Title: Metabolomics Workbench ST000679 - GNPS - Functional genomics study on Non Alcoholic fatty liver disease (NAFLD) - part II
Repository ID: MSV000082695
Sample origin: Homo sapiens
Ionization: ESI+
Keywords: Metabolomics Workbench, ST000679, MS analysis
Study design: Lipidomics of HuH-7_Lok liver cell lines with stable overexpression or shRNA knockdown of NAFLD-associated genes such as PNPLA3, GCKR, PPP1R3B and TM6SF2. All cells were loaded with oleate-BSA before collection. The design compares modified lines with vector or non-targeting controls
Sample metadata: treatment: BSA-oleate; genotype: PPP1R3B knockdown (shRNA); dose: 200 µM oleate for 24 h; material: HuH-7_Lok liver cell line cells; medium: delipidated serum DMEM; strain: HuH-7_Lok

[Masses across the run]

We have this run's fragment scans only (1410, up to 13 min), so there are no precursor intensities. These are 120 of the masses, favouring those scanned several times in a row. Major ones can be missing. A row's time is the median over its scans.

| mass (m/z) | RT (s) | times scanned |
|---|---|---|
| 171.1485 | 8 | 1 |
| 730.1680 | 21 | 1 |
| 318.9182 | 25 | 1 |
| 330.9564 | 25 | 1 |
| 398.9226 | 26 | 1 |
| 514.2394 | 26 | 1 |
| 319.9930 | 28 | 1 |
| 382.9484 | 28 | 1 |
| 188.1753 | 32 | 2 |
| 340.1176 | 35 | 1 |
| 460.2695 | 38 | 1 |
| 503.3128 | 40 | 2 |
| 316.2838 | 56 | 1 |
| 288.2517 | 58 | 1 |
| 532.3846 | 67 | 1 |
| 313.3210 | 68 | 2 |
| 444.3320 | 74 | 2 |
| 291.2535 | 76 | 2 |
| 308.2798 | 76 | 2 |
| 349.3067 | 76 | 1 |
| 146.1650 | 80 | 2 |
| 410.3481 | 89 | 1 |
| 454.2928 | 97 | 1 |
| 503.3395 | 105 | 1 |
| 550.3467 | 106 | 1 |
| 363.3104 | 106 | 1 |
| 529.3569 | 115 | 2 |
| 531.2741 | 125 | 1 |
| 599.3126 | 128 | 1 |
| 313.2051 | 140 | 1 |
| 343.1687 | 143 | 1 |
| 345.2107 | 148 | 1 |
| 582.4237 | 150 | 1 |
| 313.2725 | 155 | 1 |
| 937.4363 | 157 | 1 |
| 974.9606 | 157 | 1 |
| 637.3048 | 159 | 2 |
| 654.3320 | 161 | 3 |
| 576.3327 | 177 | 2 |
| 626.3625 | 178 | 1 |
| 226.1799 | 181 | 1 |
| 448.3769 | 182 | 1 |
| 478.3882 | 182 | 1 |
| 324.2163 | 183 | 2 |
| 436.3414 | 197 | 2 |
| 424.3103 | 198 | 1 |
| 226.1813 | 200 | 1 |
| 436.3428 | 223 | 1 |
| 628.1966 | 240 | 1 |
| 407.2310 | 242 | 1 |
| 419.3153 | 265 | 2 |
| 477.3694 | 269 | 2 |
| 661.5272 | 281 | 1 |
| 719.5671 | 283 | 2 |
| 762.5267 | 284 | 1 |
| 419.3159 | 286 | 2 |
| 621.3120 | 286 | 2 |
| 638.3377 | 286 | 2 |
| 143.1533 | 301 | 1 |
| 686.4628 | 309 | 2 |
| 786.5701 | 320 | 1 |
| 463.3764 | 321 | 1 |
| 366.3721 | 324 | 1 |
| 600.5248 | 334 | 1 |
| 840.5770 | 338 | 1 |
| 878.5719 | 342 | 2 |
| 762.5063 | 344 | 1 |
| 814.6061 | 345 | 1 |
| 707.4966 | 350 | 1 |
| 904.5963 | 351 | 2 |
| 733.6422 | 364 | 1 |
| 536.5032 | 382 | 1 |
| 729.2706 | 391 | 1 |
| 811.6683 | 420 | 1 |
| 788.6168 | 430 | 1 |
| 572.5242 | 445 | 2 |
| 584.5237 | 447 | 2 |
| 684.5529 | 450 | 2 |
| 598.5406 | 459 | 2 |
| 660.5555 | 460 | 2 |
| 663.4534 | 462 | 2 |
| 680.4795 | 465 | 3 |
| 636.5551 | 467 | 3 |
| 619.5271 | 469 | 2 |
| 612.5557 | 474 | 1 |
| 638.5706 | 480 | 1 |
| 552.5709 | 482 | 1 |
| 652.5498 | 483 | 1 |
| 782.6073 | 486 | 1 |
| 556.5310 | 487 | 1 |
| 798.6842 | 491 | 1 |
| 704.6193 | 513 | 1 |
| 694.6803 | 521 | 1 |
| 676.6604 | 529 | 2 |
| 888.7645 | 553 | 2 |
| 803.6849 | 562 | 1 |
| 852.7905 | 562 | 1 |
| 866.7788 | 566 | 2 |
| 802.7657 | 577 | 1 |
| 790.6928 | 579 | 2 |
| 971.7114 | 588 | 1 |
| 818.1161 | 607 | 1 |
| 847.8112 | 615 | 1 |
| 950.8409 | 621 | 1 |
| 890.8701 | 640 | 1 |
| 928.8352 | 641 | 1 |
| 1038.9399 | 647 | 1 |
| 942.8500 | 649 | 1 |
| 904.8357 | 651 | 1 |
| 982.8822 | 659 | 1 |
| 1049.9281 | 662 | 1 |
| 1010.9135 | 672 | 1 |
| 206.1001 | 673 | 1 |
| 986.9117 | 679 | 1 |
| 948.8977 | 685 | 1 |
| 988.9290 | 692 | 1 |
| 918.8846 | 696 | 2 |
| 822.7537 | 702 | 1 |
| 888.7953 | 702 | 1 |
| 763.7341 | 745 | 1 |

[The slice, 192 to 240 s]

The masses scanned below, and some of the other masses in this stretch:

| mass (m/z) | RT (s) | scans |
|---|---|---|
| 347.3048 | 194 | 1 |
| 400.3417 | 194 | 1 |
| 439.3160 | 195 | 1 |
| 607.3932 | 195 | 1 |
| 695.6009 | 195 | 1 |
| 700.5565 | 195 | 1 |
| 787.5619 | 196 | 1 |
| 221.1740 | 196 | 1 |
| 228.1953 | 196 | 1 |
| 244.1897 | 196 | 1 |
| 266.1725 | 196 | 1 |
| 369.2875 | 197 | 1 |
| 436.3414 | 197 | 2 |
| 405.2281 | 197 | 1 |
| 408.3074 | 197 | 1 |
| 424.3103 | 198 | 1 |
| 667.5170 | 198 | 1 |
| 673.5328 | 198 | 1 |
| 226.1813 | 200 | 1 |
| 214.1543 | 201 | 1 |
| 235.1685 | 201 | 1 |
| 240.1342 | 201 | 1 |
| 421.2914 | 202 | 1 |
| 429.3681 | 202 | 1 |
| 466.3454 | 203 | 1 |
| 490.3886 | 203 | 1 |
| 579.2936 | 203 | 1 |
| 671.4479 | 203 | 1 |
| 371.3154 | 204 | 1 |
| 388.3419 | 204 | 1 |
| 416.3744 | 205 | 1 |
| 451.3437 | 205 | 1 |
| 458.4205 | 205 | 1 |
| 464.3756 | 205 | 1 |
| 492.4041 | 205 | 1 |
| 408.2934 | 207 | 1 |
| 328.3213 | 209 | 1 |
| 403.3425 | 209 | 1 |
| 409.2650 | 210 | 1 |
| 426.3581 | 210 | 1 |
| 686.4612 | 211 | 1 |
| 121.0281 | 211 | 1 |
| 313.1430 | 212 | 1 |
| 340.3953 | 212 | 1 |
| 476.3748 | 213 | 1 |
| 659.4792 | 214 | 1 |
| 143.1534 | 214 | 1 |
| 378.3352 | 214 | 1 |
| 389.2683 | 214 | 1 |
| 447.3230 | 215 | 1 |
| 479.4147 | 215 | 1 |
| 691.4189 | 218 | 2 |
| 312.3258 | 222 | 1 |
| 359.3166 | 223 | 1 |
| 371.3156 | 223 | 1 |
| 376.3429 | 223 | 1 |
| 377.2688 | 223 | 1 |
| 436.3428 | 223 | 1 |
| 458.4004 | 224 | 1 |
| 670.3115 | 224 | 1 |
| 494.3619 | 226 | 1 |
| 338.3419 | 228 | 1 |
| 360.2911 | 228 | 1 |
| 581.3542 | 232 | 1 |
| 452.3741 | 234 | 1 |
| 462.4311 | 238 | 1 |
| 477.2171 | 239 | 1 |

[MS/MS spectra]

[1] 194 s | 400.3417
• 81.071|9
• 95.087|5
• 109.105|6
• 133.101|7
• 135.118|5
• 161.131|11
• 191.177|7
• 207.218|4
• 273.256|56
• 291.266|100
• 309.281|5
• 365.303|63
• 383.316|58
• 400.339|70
Composition C23H46NO4+; not identified further. (p = 1.00).
Peak formulas, by exact mass: 400.339 = C23H46NO4+ (precursor); 383.316 = C23H43O4+ (loss of NH3); 365.303 = C23H41O3+ (loss of H2O + NH3); 309.281 = C20H37O2+ (loss of C3H9NO2); 291.266 = C20H35O+; 273.256 = C20H33+; 133.101 = C10H13+

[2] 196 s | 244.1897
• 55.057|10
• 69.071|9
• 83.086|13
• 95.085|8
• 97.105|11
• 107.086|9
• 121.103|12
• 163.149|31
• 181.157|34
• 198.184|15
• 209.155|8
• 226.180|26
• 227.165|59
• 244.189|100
Composition C13H26NO3+; not identified further. (p = 1.00).
Ranked candidates for C13H25NO3 [M+H]+: 13-amino-13-oxotridecanoic acid, NC(=O)CCCCCCCCCCCC(=O)O (in silico) 0.11; not listed 0.89
Peak formulas, by exact mass: 244.189 = C13H26NO3+ (precursor); 227.165 = C13H23O3+ (loss of NH3); 226.180 = C13H24NO2+ (loss of H2O); 209.155 = C13H21O2+ (loss of H2O + NH3); 198.184 = C12H24NO+ (loss of CH2O2); 163.149 = C12H19+; 107.086 = C8H11+; 95.085 = C7H11+; 83.086 = C6H11+; 69.071 = C5H9+

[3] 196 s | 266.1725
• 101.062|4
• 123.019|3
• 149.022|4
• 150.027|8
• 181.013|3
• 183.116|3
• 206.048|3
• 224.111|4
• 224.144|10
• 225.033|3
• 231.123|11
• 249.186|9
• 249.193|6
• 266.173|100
Composition C13H25NNaO3+; not identified further. This ion alone may not settle the call.

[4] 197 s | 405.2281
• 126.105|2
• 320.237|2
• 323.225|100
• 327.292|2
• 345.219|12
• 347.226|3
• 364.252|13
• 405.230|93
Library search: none. Formula candidates: C24H29N4O2+ 0.10.

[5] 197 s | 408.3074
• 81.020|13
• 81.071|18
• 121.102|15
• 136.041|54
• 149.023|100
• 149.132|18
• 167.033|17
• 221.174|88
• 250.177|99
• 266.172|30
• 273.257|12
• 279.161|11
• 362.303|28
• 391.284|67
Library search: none. Formula candidates: C22H43NNaO4+ 0.09. Low-mass fragments fit 149.132 C11H17+, 121.102 C9H13+.

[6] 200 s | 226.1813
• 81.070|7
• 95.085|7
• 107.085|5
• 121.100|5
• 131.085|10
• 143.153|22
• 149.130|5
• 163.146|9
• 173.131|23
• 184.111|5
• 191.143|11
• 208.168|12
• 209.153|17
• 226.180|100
Composition C13H24NO2+; not identified further. (p = 1.00).
Peak formulas, by exact mass: 226.180 = C13H24NO2+ (precursor); 209.153 = C13H21O2+ (loss of NH3); 208.168 = C13H22NO+ (loss of H2O); 191.143 = C13H19O+ (loss of H2O + NH3); 173.131 = C13H17+ (loss of 2 H2O + NH3); 131.085 = C10H11+; 121.100 = C9H13+; 107.085 = C8H11+; 95.085 = C7H11+; 81.070 = C6H9+

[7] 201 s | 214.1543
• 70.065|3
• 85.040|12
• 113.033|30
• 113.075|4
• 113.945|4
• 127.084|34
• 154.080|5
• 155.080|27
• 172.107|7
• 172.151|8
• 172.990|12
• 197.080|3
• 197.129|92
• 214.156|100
Tentative composition C10H20N3O2+. This ion alone may not settle the call. (p = 0.50).
Peak formulas, by exact mass: 214.156 = C10H20N3O2+ (precursor); 197.129 = C10H17N2O2+ (loss of NH3); 172.107 = C7H14N3O2+ (loss of C3H6); 113.033 = C4H5N2O2+; 85.040 = C3H5N2O+

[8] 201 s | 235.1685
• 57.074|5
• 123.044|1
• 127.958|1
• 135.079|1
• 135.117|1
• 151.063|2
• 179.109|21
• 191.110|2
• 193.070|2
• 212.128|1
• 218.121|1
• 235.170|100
Tentative composition C15H23O2+. This scan alone may not settle the call.

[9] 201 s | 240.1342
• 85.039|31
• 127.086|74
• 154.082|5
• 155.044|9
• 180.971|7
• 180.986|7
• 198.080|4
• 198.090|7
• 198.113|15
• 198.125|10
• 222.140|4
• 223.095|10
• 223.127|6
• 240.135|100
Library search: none. Formula candidates: C11H18N3O3+ 0.11. Low-mass fragments fit 85.039 C3H5N2O+.

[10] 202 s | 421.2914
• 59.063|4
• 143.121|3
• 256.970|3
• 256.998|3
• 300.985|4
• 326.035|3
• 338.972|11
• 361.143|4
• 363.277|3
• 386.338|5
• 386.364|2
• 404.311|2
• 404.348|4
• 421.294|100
Tentative composition C23H42NaO5+. This ion alone may not settle the call.

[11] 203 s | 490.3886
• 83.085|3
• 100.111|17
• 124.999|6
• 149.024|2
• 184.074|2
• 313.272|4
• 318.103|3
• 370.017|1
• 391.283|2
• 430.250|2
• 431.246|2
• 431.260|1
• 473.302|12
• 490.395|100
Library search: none. Formula: undetermined. Low-mass fragments fit 100.111 C6H14N+, 83.085 C6H11+.

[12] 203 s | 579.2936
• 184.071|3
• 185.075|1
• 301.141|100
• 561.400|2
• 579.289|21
Tentative composition C32H44NaO8+. (p = 0.68)

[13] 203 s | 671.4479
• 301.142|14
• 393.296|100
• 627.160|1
Tentative composition C38H64NaO8+. (p = 0.69).
Peak formulas, by exact mass: 393.296 = C22H42NaO4+

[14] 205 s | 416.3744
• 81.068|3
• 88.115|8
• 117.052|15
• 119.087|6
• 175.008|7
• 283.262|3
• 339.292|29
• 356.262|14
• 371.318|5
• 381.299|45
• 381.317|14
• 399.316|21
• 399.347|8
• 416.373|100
Tentative composition C24H50NO4+. This scan alone may not settle the call.

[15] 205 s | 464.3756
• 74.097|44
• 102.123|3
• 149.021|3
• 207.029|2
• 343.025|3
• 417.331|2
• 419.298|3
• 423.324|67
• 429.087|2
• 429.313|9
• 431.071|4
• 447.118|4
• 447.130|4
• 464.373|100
Tentative composition C28H50NO4+. This scan alone may not settle the call.

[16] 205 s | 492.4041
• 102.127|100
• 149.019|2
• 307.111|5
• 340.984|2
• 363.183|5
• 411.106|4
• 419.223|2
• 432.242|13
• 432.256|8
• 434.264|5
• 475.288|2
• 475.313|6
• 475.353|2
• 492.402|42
Tentative composition C30H54NO4+. This scan alone may not settle the call. (p = 0.79)

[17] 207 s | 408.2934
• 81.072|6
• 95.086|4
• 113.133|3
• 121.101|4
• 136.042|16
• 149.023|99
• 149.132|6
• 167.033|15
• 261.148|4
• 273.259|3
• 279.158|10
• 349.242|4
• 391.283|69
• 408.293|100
Tentative composition C24H42NO2S+. Some main peaks are unassigned, so the spectrum may be mixed.

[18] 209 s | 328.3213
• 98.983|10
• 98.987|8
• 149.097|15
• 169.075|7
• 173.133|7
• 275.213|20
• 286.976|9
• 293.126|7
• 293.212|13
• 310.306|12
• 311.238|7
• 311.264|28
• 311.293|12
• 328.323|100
Composition C20H42NO2+; not identified further.

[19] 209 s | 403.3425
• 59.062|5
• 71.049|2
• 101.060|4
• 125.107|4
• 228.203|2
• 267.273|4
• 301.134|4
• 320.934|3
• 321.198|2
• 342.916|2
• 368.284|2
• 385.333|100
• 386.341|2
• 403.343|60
Likely formula C23H46O5 ([M+H]+, ion C23H47O5+). (p = 0.90). Likely class: Fatty Acyls. This scan alone may not settle the call.
Ranked candidates for C23H46O5 [M+H]+: [3-hydroxy-2,2-bis(hydroxymethyl)propyl] octadecanoate, CCCCCCCCCCCCCCCCCC(=O)OCC(CO)(CO)CO 0.18; CC(CCC(C(=O)OCC(CO)(CO)CO)C(C)CC(C)(C)C)CC(C)(C)C 0.05; not listed 0.77
Peak formulas, by exact mass: 403.343 = C23H47O5+ (precursor); 385.333 = C23H45O4+ (loss of H2O); 101.060 = C5H9O2+

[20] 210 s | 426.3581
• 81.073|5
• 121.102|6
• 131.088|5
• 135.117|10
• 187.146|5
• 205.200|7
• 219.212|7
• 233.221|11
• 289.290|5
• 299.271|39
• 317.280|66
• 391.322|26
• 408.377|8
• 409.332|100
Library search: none. Formula: undetermined. Precursor loses NH3 to 409.332, H2O + NH3 to 391.322. Low-mass fragments fit 135.117 C10H15+.

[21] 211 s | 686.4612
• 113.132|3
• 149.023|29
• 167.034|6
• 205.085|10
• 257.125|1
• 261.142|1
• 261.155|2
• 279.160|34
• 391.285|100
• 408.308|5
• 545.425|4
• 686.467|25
Tentative composition C40H64NO8+. This ion alone may not settle the call. (p = 0.76).
Peak formulas, by exact mass: 686.467 = C40H64NO8+ (precursor); 391.285 = C24H39O4+; 279.160 = C16H23O4+; 205.085 = C12H13O3+; 167.034 = C8H7O4+; 149.023 = C8H5O3+

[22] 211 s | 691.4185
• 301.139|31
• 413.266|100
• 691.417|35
Tentative composition C40H60NaO8+. (p = 0.78).
Peak formulas, by exact mass: 691.417 = C40H60NaO8+ (precursor); 301.139 = C16H22NaO4+

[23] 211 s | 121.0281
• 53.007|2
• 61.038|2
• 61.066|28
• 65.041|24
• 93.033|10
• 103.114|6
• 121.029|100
Composition C7H5O2+; not identified further.

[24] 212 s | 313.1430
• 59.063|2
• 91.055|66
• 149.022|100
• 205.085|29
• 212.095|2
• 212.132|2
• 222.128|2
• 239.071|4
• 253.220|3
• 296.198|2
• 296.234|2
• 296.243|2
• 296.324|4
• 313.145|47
Likely Benzyl butyl phthalate, CCCCOC(=O)c1ccccc1C(=O)OCc1ccccc1 or a close isomer (C19H20O4, [M+H]+). (p = 0.80). Likely class: Benzene and substituted derivatives.
Ranked candidates for C19H20O4 [M+H]+: Benzyl butyl phthalate, CCCCOC(=O)c1ccccc1C(=O)OCc1ccccc1 0.44; not listed 0.56
Peak formulas, by exact mass: 313.145 = C19H21O4+ (precursor); 239.071 = C15H11O3+ (loss of C4H10O); 205.085 = C12H13O3+; 149.022 = C8H5O3+; 91.055 = C7H7+

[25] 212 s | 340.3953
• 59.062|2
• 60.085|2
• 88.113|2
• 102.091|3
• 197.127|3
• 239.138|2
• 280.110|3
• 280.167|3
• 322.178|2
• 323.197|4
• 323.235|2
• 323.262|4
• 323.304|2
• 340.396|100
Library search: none. Formula: undetermined. Low-mass fragments fit 88.113 C5H14N+.

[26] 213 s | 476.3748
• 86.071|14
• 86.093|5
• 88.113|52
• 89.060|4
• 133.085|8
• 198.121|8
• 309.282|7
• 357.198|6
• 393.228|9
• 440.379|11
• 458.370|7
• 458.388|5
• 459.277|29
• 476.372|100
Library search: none. Formula: undetermined. Low-mass fragments fit 89.060 C4H9O2+, 88.113 C5H14N+.

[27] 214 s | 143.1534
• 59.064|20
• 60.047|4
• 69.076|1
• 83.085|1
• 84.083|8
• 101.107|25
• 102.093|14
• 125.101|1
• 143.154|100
Likely formula C8H18N2 ([M+H]+, ion C8H19N2+).

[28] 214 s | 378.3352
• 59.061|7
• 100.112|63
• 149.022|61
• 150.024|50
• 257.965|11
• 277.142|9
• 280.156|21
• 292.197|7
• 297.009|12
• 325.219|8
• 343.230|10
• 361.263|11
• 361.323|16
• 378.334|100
Tentative composition C22H45NNaO2+. This ion alone may not settle the call.

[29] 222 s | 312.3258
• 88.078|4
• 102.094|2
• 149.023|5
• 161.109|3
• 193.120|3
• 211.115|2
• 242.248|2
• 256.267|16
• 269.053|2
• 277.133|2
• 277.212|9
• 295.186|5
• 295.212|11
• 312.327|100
Tentative composition C20H42NO+. The call may need more than this one scan.

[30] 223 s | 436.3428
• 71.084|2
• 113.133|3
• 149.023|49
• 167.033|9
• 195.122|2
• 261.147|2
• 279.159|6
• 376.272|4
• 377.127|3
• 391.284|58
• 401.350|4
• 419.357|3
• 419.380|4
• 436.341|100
Likely formula C26H42O4 ([M+NH4]+, ion C26H46NO4+). (p = 0.93). Likely class: Benzene and substituted derivatives.
Peak formulas, by exact mass: 436.341 = C26H46NO4+ (precursor); 391.284 = C24H39O4+ (loss of C2H7N); 279.159 = C16H23O4+; 167.033 = C8H7O4+; 149.023 = C8H5O3+; 113.133 = C8H17+

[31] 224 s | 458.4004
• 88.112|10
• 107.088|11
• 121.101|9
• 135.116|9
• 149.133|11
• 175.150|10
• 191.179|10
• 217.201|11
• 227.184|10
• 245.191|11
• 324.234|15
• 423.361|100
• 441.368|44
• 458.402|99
Composition C30H52NO2+; not identified further. (p = 0.99).
Peak formulas, by exact mass: 458.402 = C30H52NO2+ (precursor); 423.361 = C30H47O+ (loss of H2O + NH3); 245.191 = C17H25O+; 191.179 = C14H23+; 149.133 = C11H17+; 135.116 = C10H15+; 121.101 = C9H13+; 88.112 = C5H14N+

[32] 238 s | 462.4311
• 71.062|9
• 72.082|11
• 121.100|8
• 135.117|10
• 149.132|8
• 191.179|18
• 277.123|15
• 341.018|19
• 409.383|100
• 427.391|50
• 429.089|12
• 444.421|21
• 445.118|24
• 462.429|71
Tentative composition C30H56NO2+. (p = 0.82).
Peak formulas, by exact mass: 462.429 = C30H56NO2+ (precursor); 444.421 = C30H54NO+ (loss of H2O); 427.391 = C30H51O+ (loss of H2O + NH3); 409.383 = C30H49+ (loss of 2 H2O + NH3); 191.179 = C14H23+; 149.132 = C11H17+; 135.117 = C10H15+; 121.100 = C9H13+

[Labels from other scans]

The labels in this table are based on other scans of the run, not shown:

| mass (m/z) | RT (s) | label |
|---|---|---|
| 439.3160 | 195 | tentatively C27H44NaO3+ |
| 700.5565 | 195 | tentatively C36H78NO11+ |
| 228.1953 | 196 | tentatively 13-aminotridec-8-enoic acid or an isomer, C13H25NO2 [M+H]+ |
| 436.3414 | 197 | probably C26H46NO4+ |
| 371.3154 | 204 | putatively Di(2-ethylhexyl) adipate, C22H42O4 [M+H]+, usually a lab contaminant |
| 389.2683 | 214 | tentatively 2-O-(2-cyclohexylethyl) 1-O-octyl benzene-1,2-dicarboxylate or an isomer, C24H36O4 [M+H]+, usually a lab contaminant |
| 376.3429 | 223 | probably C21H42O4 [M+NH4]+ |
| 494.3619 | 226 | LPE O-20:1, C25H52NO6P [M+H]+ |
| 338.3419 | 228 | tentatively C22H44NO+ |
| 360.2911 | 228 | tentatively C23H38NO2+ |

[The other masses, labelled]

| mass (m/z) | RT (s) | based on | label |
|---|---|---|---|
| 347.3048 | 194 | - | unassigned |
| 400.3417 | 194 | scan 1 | C23H46NO4+ |
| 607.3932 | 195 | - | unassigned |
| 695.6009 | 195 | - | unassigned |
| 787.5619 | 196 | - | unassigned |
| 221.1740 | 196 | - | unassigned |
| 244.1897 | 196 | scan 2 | C13H26NO3+ |
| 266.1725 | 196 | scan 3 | probably C13H25NNaO3+ |
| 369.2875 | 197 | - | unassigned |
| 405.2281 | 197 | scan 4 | unassigned |
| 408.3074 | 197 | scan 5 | unassigned |
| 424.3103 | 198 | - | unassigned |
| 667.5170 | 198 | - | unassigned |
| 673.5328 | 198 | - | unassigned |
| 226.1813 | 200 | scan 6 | C13H24NO2+ |
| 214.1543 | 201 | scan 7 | tentatively C10H20N3O2+ |
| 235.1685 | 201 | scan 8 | tentatively C15H23O2+ |
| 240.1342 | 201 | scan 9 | unassigned |
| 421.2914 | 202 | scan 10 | tentatively C23H42NaO5+ |
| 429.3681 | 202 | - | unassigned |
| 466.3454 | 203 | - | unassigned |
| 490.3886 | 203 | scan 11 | unassigned |
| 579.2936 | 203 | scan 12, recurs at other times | tentatively C32H44NaO8+ (perhaps background, or a peak's tail) |
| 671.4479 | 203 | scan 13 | tentatively C38H64NaO8+ |
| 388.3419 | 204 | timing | probably [M+NH4]+ of the molecule that gives 371.3154 (putatively Di(2-ethylhexyl) adipate), usually a lab contaminant |
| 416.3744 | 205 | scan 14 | tentatively C24H50NO4+ |
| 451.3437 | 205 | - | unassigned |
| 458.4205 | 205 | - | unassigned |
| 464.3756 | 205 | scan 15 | tentatively C28H50NO4+ |
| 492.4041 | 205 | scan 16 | tentatively C30H54NO4+ |
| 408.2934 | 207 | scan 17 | tentatively C24H42NO2S+ (the spectrum may be mixed) |
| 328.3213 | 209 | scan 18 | probably C20H42NO2+ |
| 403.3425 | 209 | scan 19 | probably C23H46O5 [M+H]+ |
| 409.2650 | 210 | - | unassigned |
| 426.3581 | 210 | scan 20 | unassigned |
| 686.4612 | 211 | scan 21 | tentatively C40H64NO8+ |
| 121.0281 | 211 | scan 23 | probably C7H5O2+ |
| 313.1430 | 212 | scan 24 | likely Benzyl butyl phthalate or an isomer, C19H20O4 [M+H]+, usually a lab contaminant |
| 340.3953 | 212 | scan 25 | unassigned |
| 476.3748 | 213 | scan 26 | unassigned |
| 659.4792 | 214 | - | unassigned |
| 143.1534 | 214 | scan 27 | probably C8H18N2 [M+H]+ |
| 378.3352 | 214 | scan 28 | tentatively C22H45NNaO2+ |
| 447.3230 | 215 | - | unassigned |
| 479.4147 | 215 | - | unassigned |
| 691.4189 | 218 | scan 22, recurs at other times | tentatively C40H60NaO8+ (perhaps background, or a peak's tail) |
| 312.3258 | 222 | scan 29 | tentatively C20H42NO+ |
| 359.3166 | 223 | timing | probably [M+H]+ of the molecule that gives 376.3429 (C21H42O4) |
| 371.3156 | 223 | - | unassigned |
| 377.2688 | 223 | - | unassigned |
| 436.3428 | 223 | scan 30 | probably C26H42O4 [M+NH4]+ |
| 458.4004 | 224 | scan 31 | C30H52NO2+ |
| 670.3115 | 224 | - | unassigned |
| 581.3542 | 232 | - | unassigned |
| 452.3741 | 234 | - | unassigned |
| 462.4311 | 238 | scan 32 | tentatively C30H56NO2+ |
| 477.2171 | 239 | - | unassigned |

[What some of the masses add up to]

- At 204 s, 2 masses probably come from one molecule, putatively Di(2-ethylhexyl) adipate (C22H42O4), usually a lab contaminant: 371.3154 [M+H]+ and 388.3419 [M+NH4]+.
- At 223 s, 2 masses probably come from one molecule, C21H42O4: 376.3429 [M+NH4]+ and 359.3166 [M+H]+.